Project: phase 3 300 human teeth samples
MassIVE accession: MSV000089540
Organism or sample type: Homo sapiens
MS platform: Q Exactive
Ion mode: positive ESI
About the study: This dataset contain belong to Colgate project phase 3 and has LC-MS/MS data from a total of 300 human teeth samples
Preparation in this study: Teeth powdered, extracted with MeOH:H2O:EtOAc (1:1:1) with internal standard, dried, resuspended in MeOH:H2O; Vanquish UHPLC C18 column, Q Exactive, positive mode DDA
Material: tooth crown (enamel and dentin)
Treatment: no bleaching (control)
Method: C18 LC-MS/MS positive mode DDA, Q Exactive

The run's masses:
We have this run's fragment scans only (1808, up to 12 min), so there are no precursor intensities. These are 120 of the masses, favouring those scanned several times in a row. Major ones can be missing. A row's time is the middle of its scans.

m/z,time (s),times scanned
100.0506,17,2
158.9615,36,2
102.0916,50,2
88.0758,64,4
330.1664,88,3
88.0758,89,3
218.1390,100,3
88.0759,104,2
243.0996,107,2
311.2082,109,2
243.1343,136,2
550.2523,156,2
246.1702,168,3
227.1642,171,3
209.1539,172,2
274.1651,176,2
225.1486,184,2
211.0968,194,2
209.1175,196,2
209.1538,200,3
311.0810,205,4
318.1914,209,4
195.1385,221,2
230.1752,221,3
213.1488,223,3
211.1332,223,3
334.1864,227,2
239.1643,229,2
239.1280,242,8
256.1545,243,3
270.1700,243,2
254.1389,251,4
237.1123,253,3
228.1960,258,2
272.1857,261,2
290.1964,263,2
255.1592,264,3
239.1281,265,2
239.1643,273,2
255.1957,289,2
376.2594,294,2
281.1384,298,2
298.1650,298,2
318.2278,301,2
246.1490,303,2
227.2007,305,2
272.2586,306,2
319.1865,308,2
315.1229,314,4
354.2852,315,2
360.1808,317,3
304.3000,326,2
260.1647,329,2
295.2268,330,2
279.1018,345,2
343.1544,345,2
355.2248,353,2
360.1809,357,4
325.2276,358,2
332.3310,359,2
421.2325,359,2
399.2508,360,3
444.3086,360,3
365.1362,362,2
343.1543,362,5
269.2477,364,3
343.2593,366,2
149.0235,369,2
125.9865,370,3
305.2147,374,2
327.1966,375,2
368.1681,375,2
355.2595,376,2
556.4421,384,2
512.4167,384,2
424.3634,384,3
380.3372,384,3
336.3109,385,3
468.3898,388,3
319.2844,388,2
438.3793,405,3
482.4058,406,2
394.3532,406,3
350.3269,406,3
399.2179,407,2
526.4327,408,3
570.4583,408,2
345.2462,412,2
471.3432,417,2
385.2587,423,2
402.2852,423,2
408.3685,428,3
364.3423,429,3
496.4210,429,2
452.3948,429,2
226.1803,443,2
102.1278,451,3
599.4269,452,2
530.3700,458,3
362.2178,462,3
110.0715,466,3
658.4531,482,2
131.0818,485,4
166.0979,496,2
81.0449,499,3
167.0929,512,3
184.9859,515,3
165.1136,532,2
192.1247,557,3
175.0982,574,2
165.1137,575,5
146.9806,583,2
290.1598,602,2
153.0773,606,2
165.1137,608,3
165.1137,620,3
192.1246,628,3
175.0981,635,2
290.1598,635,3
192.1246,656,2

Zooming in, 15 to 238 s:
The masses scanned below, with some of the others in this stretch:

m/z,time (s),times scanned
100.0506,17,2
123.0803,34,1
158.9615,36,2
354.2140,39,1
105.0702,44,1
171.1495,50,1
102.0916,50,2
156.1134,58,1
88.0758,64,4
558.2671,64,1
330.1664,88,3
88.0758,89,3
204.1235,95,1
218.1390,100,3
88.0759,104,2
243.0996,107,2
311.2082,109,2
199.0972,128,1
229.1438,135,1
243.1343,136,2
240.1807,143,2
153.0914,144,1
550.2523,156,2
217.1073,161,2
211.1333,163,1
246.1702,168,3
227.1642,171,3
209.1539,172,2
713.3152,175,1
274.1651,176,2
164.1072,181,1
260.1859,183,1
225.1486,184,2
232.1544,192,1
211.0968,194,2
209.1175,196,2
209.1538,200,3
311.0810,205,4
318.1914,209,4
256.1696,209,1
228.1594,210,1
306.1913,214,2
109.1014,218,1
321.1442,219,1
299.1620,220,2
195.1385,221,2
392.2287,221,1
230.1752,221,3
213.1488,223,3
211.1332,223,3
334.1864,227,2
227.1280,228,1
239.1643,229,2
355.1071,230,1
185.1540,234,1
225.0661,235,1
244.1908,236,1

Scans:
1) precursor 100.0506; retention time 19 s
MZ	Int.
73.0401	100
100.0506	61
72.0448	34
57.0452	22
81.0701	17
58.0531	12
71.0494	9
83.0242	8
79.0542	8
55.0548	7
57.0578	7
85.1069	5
Ion C3H6N3O+, likely [M+H]+ of C3H5N3O; structure open.
Assigned peaks:
- 57.0452 C2H5N2+
- 73.0401 C2H5N2O+
- 83.0242 C3H3N2O+
- 100.0506 C3H6N3O+ precursor

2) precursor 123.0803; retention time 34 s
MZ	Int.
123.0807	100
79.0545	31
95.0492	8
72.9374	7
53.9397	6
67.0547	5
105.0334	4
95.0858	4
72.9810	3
Ion C8H11O+, likely [M+H]+ of C8H10O; structure open.
Assigned peaks:
- 67.0547 C5H7+
- 79.0545 C6H7+
- 95.0492 C6H7O+
- 95.0858 C7H11+
- 123.0807 C8H11O+ precursor

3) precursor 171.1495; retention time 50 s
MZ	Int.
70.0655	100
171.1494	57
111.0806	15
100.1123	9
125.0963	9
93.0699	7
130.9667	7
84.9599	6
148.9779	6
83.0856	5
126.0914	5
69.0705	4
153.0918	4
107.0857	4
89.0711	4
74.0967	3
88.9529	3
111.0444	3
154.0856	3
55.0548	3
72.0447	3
Ion C9H19N2O+, likely [M+H]+ of C9H18N2O; structure open.
Assigned peaks:
- 69.0705 C5H9+
- 70.0655 C4H8N+
- 83.0856 C6H11+
- 93.0699 C7H9+
- 100.1123 C6H14N+
- 107.0857 C8H11+
- 111.0806 C7H11O+
- 125.0963 C8H13O+
- 126.0914 C7H12NO+
- 171.1494 C9H19N2O+ precursor

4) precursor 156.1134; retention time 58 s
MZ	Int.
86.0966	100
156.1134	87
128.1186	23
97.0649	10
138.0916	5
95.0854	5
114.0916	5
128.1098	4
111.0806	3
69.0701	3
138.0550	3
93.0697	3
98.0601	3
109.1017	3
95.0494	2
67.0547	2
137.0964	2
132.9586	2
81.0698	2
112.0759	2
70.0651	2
Ion C7H14N3O+, likely [M+H]+ of C7H13N3O; structure open. Likely class: Carboxylic acids and derivatives.
Assigned peaks:
- 86.0966 C5H12N+
- 97.0649 C6H9O+
- 114.0916 C6H12NO+
- 128.1186 C6H14N3+
- 156.1134 C7H14N3O+ precursor
Possible structures for C7H13N3O [M+H]+ (probability):
- 2-amino-4,4-diethyl-1H-imidazol-5-one, CCC1(CC)N=C(N)NC1=O: 0.18
- 2-amino-4-butyl-1,4-dihydroimidazol-5-one, CCCCC1N=C(N)NC1=O: 0.14
- 2-amino-4-(2-methylpropyl)-1,4-dihydroimidazol-5-one, CC(C)CC1N=C(N)NC1=O: 0.10
- none of these: 0.58

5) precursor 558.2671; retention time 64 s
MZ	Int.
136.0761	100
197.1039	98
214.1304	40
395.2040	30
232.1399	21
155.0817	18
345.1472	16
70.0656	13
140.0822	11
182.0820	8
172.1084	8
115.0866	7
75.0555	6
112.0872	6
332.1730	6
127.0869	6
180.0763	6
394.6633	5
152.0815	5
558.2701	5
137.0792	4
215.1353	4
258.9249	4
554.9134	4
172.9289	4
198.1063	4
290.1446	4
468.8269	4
Ion C26H36N7O7+, likely [M+H]+ of C26H35N7O7; structure open.
Assigned peaks:
- 70.0656 C4H8N+
- 75.0555 C2H7N2O+
- 112.0872 C5H10N3+
- 115.0866 C5H11N2O+
- 127.0869 C6H11N2O+
- 136.0761 C8H10NO+
- 140.0822 C6H10N3O+
- 152.0815 C7H10N3O+
- 155.0817 C7H11N2O2+
- 172.1084 C7H14N3O2+
- 180.0763 C8H10N3O2+
- 182.0820 C9H12NO3+
- 197.1039 C8H13N4O2+
- 214.1304 C8H16N5O2+
- 332.1730 C16H22N5O3+
- 345.1472 C21H19N3O2+•
- 395.2040 C17H27N6O5+
- 558.2701 C26H36N7O7+ precursor
Possible structures for C26H35N7O7 [M+H]+ (probability):
- N=C(N)NCCCC(NC(=O)CN)C(=O)NC(Cc1ccc(O)cc1)C(=O)NC(Cc1ccc(O)cc1)C(=O)O (in silico): 0.13
- none of these: 0.87

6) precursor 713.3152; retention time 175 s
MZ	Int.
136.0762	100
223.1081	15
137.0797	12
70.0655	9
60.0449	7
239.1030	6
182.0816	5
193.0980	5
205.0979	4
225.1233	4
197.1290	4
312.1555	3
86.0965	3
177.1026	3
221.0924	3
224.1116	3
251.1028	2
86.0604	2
The ion is C34H45N6O11+.
Assigned peaks:
- 60.0449 C2H6NO+
- 70.0655 C4H8N+
- 136.0762 C8H10NO+
- 182.0816 C9H12NO3+
- 193.0980 C10H13N2O2+
- 223.1081 C11H15N2O3+
- 239.1030 C11H15N2O4+

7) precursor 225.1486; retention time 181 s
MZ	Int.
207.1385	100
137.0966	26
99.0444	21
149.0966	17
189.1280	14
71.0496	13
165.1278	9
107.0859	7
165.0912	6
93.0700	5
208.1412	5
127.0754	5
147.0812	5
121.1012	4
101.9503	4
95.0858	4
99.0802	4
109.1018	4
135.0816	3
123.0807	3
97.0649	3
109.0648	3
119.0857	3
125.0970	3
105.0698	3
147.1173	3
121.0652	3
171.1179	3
The ion is C13H21O3+.
Assigned peaks:
- 71.0496 C4H7O+
- 93.0700 C7H9+
- 99.0444 C5H7O2+
- 107.0859 C8H11+
- 121.1012 C9H13+
- 127.0754 C7H11O2+
- 137.0966 C9H13O+
- 147.0812 C10H11O+
- 149.0966 C10H13O+
- 165.0912 C10H13O2+
- 165.1278 C11H17O+
- 189.1280 C13H17O+
- 207.1385 C13H19O2+

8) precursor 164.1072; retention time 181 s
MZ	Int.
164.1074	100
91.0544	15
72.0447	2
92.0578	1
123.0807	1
Ion C10H14NO+, likely [M+H]+ of C10H13NO; structure open.
Assigned peaks:
- 72.0447 C3H6NO+
- 91.0544 C7H7+
- 164.1074 C10H14NO+ precursor
Possible structures for C10H13NO [M+H]+ (probability):
- N,N-Dimethyl-2-phenylacetamide, CN(C)C(=O)Cc1ccccc1: 0.12
- none of these: 0.88

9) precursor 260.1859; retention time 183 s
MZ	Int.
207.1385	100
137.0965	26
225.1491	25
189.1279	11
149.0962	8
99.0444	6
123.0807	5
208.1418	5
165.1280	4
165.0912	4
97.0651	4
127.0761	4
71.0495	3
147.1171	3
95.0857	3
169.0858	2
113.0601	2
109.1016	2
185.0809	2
Ion C13H26NO4+, likely [M+NH4]+ of C13H22O4; structure open.
Assigned peaks:
- 99.0444 C5H7O2+
- 123.0807 C8H11O+
- 137.0965 C9H13O+
- 149.0962 C10H13O+
- 165.1280 C11H17O+
- 189.1279 C13H17O+
- 207.1385 C13H19O2+
- 225.1491 C13H21O3+

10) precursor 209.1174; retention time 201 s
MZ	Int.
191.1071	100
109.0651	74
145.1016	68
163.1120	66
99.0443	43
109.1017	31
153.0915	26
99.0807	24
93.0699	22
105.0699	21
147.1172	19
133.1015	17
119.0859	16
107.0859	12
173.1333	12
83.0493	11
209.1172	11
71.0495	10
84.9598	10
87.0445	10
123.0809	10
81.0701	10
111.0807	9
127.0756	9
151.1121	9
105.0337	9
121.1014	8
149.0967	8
Ion C12H17O3+, likely [M+H]+ of C12H16O3; structure open.
Assigned peaks:
- 71.0495 C4H7O+
- 81.0701 C6H9+
- 83.0493 C5H7O+
- 87.0445 C4H7O2+
- 93.0699 C7H9+
- 99.0443 C5H7O2+
- 99.0807 C6H11O+
- 105.0337 C7H5O+
- 105.0699 C8H9+
- 107.0859 C8H11+
- 109.0651 C7H9O+
- 109.1017 C8H13+
- 111.0807 C7H11O+
- 119.0859 C9H11+
- 121.1014 C9H13+
- 123.0809 C8H11O+
- 127.0756 C7H11O2+
- 133.1015 C10H13+
- 145.1016 C11H13+
- 147.1172 C11H15+
- 149.0967 C10H13O+
- 151.1121 C10H15O+
- 153.0915 C9H13O2+
- 163.1120 C11H15O+
- 191.1071 C12H15O2+
- 209.1172 C12H17O3+ precursor

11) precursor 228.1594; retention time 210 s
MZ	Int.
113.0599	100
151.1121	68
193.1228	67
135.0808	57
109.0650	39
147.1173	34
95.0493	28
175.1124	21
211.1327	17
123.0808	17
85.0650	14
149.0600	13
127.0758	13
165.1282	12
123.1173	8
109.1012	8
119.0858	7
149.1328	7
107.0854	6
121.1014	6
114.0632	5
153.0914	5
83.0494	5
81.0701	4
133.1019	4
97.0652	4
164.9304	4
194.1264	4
The ion is C12H22NO3+.
Assigned peaks:
- 81.0701 C6H9+
- 83.0494 C5H7O+
- 85.0650 C5H9O+
- 95.0493 C6H7O+
- 107.0854 C8H11+
- 109.0650 C7H9O+
- 109.1012 C8H13+
- 113.0599 C6H9O2+
- 119.0858 C9H11+
- 121.1014 C9H13+
- 123.0808 C8H11O+
- 123.1173 C9H15+
- 127.0758 C7H11O2+
- 133.1019 C10H13+
- 135.0808 C9H11O+
- 147.1173 C11H15+
- 149.1328 C11H17+
- 151.1121 C10H15O+
- 153.0914 C9H13O2+
- 165.1282 C11H17O+
- 175.1124 C12H15O+
- 193.1228 C12H17O2+
- 211.1327 C12H19O3+

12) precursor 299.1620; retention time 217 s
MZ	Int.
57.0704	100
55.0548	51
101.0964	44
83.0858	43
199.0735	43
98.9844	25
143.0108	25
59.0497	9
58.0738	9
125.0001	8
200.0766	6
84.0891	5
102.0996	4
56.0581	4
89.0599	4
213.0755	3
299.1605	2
[M+H]+, C12H27O6P, CCCCOCCOP(=O)(O)OCCOCCCC, Bis(2-butoxyethyl) hydrogen phosphate [level 2].
Assigned peaks:
- 55.0548 C4H7+
- 57.0704 C4H9+ from *CCCC
- 59.0497 C3H7O+
- 83.0858 C6H11+
- 98.9844 H4O4P+
- 101.0964 C6H13O+ from *CCOCCCC
- 143.0108 C2H8O5P+
- 199.0735 C6H16O5P+ from *OP(=O)(O)OCCOCCCC
- 299.1605 C12H28O6P+ precursor

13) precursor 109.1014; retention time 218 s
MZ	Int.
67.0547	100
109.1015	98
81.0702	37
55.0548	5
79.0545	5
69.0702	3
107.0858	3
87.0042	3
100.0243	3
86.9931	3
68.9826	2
The ion is C8H13+.
Assigned peaks:
- 55.0548 C4H7+
- 67.0547 C5H7+
- 79.0545 C6H7+
- 81.0702 C6H9+
- 109.1015 C8H13+ precursor

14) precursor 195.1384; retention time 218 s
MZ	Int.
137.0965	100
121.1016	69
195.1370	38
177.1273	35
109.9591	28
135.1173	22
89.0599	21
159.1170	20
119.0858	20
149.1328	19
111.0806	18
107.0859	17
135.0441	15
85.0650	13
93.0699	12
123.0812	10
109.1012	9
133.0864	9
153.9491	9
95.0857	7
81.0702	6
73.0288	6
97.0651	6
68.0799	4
The ion is C12H19O2+.
Assigned peaks:
- 73.0288 C3H5O2+
- 81.0702 C6H9+
- 85.0650 C5H9O+
- 93.0699 C7H9+
- 95.0857 C7H11+
- 97.0651 C6H9O+
- 107.0859 C8H11+
- 109.1012 C8H13+
- 111.0806 C7H11O+
- 119.0858 C9H11+
- 121.1016 C9H13+
- 123.0812 C8H11O+
- 135.1173 C10H15+
- 137.0965 C9H13O+
- 149.1328 C11H17+
- 159.1170 C12H15+
- 177.1273 C12H17O+
- 195.1370 C12H19O2+ precursor

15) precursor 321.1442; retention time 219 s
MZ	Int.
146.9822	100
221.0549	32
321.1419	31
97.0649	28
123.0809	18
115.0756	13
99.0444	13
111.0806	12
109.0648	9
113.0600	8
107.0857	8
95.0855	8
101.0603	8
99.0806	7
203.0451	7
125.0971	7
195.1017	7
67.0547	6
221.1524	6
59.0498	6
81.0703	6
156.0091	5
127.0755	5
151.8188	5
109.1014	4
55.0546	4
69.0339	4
Appears at about the same time as scan 12, and together they fit one molecule, C12H27O6P, as [M+H]+ there and [M+Na]+ here. Best structure, with high confidence: Bis(2-butoxyethyl) hydrogen phosphate, CCCCOCCOP(=O)(O)OCCOCCCC (C12H27O6P, [M+Na]+). Likely class: Organic phosphoric acids and derivatives. This ion alone may not settle the call.
Assigned peaks:
- 55.0546 C4H7+
- 59.0498 C3H7O+
- 67.0547 C5H7+
- 69.0339 C4H5O+
- 81.0703 C6H9+
- 95.0855 C7H11+
- 97.0649 C6H9O+
- 99.0444 C5H7O2+
- 99.0806 C6H11O+
- 101.0603 C5H9O2+
- 107.0857 C8H11+
- 109.0648 C7H9O+
- 109.1014 C8H13+
- 111.0806 C7H11O+
- 113.0600 C6H9O2+
- 115.0756 C6H11O2+
- 123.0809 C8H11O+
- 125.0971 C8H13O+
- 127.0755 C7H11O2+
- 146.9822 C2H5NaO4P+
- 195.1017 C11H15O3+
- 203.0451 C6H13NaO4P+
- 221.0549 C6H15NaO5P+
- 321.1419 C12H27NaO6P+ precursor

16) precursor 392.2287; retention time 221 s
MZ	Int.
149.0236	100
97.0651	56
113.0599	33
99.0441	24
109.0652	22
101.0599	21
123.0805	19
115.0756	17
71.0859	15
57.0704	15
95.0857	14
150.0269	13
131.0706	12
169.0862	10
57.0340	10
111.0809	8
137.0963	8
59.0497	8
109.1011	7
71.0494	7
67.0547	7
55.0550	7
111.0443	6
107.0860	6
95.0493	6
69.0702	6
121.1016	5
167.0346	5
Ion C18H34NO8+, likely [M+NH4]+ of C18H30O8; structure open.
Assigned peaks:
- 55.0550 C4H7+
- 57.0340 C3H5O+
- 57.0704 C4H9+
- 59.0497 C3H7O+
- 67.0547 C5H7+
- 69.0702 C5H9+
- 71.0494 C4H7O+
- 71.0859 C5H11+
- 95.0493 C6H7O+
- 95.0857 C7H11+
- 97.0651 C6H9O+
- 99.0441 C5H7O2+
- 101.0599 C5H9O2+
- 107.0860 C8H11+
- 109.0652 C7H9O+
- 109.1011 C8H13+
- 111.0443 C6H7O2+
- 111.0809 C7H11O+
- 113.0599 C6H9O2+
- 115.0756 C6H11O2+
- 121.1016 C9H13+
- 123.0805 C8H11O+
- 131.0706 C6H11O3+
- 137.0963 C9H13O+
- 149.0236 C8H5O3+
- 167.0346 C8H7O4+
- 169.0862 C9H13O3+

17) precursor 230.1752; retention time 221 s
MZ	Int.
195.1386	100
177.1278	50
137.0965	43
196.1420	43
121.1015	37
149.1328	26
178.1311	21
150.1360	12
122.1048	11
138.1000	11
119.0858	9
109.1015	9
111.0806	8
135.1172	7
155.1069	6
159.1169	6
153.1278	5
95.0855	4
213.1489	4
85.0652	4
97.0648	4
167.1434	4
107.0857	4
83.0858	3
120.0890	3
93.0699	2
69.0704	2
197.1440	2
Ion C12H24NO3+, likely [M+NH4]+ of C12H20O3; structure open.
Assigned peaks:
- 85.0652 C5H9O+
- 95.0855 C7H11+
- 97.0648 C6H9O+
- 109.1015 C8H13+
- 111.0806 C7H11O+
- 119.0858 C9H11+
- 121.1015 C9H13+
- 135.1172 C10H15+
- 137.0965 C9H13O+
- 149.1328 C11H17+
- 153.1278 C10H17O+
- 155.1069 C9H15O2+
- 159.1169 C12H15+
- 177.1278 C12H17O+
- 195.1386 C12H19O2+
- 213.1489 C12H21O3+

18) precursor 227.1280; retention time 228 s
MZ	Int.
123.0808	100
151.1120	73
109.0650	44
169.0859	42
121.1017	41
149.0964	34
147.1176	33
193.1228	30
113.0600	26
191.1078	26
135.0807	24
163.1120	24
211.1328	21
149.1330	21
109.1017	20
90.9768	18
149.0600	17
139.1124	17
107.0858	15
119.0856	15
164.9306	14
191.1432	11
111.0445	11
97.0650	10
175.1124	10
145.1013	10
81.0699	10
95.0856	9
Ion C12H19O4+, likely [M+H]+ of C12H18O4; structure open.
Assigned peaks:
- 81.0699 C6H9+
- 95.0856 C7H11+
- 97.0650 C6H9O+
- 107.0858 C8H11+
- 109.0650 C7H9O+
- 109.1017 C8H13+
- 111.0445 C6H7O2+
- 113.0600 C6H9O2+
- 119.0856 C9H11+
- 121.1017 C9H13+
- 123.0808 C8H11O+
- 135.0807 C9H11O+
- 139.1124 C9H15O+
- 145.1013 C11H13+
- 147.1176 C11H15+
- 149.0600 C9H9O2+
- 149.0964 C10H13O+
- 149.1330 C11H17+
- 151.1120 C10H15O+
- 163.1120 C11H15O+
- 169.0859 C9H13O3+
- 191.1078 C12H15O2+

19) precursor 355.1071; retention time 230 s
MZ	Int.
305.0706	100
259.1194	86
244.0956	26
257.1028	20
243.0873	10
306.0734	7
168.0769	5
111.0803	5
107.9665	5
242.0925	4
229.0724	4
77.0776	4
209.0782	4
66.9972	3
Ion C14H19N4O5S+, likely [M+H]+ of C14H18N4O5S; structure open.
Assigned peaks:
- 111.0803 C7H11O+
- 168.0769 C7H10N3O2+
- 229.0724 C11H9N4O2+
- 242.0925 C13H12N3O2+
- 243.0873 C12H11N4O2+
- 244.0956 C12H12N4O2+•
- 259.1194 C13H15N4O2+
- 305.0706 C13H13N4O3S+

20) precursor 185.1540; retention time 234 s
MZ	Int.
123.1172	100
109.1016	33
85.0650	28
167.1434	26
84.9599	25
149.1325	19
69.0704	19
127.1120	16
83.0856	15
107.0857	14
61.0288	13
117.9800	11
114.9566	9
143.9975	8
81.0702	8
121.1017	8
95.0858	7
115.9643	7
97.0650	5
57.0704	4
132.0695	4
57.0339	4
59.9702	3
Ion C11H21O2+, likely [M+H]+ of C11H20O2; structure open.
Assigned peaks:
- 57.0704 C4H9+
- 61.0288 C2H5O2+
- 69.0704 C5H9+
- 81.0702 C6H9+
- 83.0856 C6H11+
- 85.0650 C5H9O+
- 95.0858 C7H11+
- 97.0650 C6H9O+
- 107.0857 C8H11+
- 109.1016 C8H13+
- 121.1017 C9H13+
- 123.1172 C9H15+
- 127.1120 C8H15O+
- 149.1325 C11H17+
- 167.1434 C11H19O+
Possible structures for C11H20O2 [M+H]+ (probability):
- undecane-2,9-dione, CCC(=O)CCCCCCC(C)=O: 0.10
- CCC(=O)C1(C)CC(O)CC1(C)C: 0.04
- none of these: 0.86

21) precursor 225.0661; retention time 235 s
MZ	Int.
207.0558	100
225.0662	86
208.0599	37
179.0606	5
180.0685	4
Best structure, with high confidence: phenazine-1-carboxylic acid, O=C(O)c1cccc2nc3ccccc3nc12 (C13H8N2O2, [M+H]+). Likely class: Diazanaphthalenes.
Assigned peaks:
- 179.0606 C12H7N2+
- 207.0558 C13H7N2O+
- 225.0662 C13H9N2O2+ precursor
Possible structures for C13H8N2O2 [M+H]+ (probability):
- phenazine-1-carboxylic acid, O=C(O)c1cccc2nc3ccccc3nc12: 0.95
- none of these: 0.05

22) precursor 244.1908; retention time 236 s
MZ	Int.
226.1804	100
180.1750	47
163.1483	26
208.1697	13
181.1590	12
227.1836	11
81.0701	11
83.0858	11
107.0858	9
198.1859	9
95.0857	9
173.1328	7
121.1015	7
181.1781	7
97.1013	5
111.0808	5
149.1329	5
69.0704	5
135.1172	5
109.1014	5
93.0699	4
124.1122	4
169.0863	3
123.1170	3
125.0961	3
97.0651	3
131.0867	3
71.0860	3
Ion C13H26NO3+, likely [M+H]+ of C13H25NO3; structure open. Likely class: Fatty Acyls.
Assigned peaks:
- 69.0704 C5H9+
- 81.0701 C6H9+
- 83.0858 C6H11+
- 95.0857 C7H11+
- 97.1013 C7H13+
- 107.0858 C8H11+
- 109.1014 C8H13+
- 111.0808 C7H11O+
- 121.1015 C9H13+
- 135.1172 C10H15+
- 149.1329 C11H17+
- 163.1483 C12H19+
- 173.1328 C13H17+
- 180.1750 C12H22N+
- 181.1590 C12H21O+
- 198.1859 C12H24NO+
- 208.1697 C13H22NO+
- 226.1804 C13H24NO2+
Possible structures for C13H25NO3 [M+H]+ (probability):
- 13-amino-13-oxotridecanoic acid, NC(=O)CCCCCCCCCCCC(=O)O (in silico): 0.21
- none of these: 0.79

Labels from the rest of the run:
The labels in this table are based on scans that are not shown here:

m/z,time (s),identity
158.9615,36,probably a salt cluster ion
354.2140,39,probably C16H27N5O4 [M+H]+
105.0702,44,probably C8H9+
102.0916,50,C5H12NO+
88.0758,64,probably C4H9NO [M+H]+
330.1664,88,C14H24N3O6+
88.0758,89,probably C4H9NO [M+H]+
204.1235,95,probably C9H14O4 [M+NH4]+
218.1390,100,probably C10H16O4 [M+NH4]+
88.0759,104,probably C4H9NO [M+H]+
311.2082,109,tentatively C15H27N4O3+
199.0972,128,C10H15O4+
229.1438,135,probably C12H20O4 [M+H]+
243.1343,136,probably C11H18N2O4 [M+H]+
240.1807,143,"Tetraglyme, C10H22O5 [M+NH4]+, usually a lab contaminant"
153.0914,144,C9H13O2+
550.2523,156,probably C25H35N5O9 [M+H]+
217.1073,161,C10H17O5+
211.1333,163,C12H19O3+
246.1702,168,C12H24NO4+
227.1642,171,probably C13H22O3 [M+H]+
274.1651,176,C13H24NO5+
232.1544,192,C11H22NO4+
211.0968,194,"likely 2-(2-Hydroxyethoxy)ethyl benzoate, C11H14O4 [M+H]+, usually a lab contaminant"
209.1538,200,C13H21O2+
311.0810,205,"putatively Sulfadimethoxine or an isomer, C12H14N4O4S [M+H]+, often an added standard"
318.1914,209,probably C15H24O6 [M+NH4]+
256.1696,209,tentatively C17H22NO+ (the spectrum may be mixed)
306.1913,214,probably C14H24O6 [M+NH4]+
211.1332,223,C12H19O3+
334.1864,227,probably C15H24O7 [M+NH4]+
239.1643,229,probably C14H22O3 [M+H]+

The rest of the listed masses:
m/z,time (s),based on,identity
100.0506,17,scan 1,probably C3H5N3O [M+H]+
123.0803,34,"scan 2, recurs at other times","probably C8H10O [M+H]+ (perhaps background, or a peak's tail)"
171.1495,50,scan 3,probably C9H18N2O [M+H]+
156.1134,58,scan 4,probably C7H13N3O [M+H]+
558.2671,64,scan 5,probably C26H35N7O7 [M+H]+
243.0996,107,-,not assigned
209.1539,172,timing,probably [M+H-H2O]+ of the molecule that gives 227.1642 (C13H22O3)
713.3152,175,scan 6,C34H45N6O11+
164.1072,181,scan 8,probably C10H13NO [M+H]+
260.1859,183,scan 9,probably C13H22O4 [M+NH4]+
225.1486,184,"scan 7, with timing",probably [M+H-H2O]+ of the molecule that gives 260.1859 (C13H22O4)
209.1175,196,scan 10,probably C12H16O3 [M+H]+
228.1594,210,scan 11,C12H22NO3+
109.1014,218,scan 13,C8H13+
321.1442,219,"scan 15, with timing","probably [M+Na]+ of the molecule that gives 299.1620 (putatively Bis(2-butoxyethyl) hydrogen phosphate), usually a lab contaminant"
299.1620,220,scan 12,"putatively Bis(2-butoxyethyl) hydrogen phosphate, C12H27O6P [M+H]+, usually a lab contaminant"
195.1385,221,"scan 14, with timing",probably [M+H-H2O]+ of the molecule that gives 230.1752 (C12H20O3)
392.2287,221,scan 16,probably C18H30O8 [M+NH4]+
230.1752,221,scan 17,probably C12H20O3 [M+NH4]+
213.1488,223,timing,probably [M+H]+ of the molecule that gives 230.1752 (C12H20O3)
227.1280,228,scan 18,probably C12H18O4 [M+H]+
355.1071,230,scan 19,probably C14H18N4O5S [M+H]+
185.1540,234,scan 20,probably C11H20O2 [M+H]+
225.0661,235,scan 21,"phenazine-1-carboxylic acid, C13H8N2O2 [M+H]+"
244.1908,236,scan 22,probably C13H25NO3 [M+H]+

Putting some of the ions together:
- At 171 s, 2 masses probably come from one molecule, C13H22O3: 227.1642 [M+H]+ and 209.1539 [M+H-H2O]+.
- At 183 s, 2 masses probably come from one molecule, C13H22O4: 260.1859 [M+NH4]+ and 225.1486 [M+H-H2O]+.
- At 220 s, 2 masses probably come from one molecule, putatively Bis(2-butoxyethyl) hydrogen phosphate (C12H27O6P), usually a lab contaminant: 299.1620 [M+H]+ and 321.1442 [M+Na]+.
- At 221 s, 3 masses probably come from one molecule, C12H20O3: 230.1752 [M+NH4]+, 213.1488 [M+H]+ and 195.1385 [M+H-H2O]+.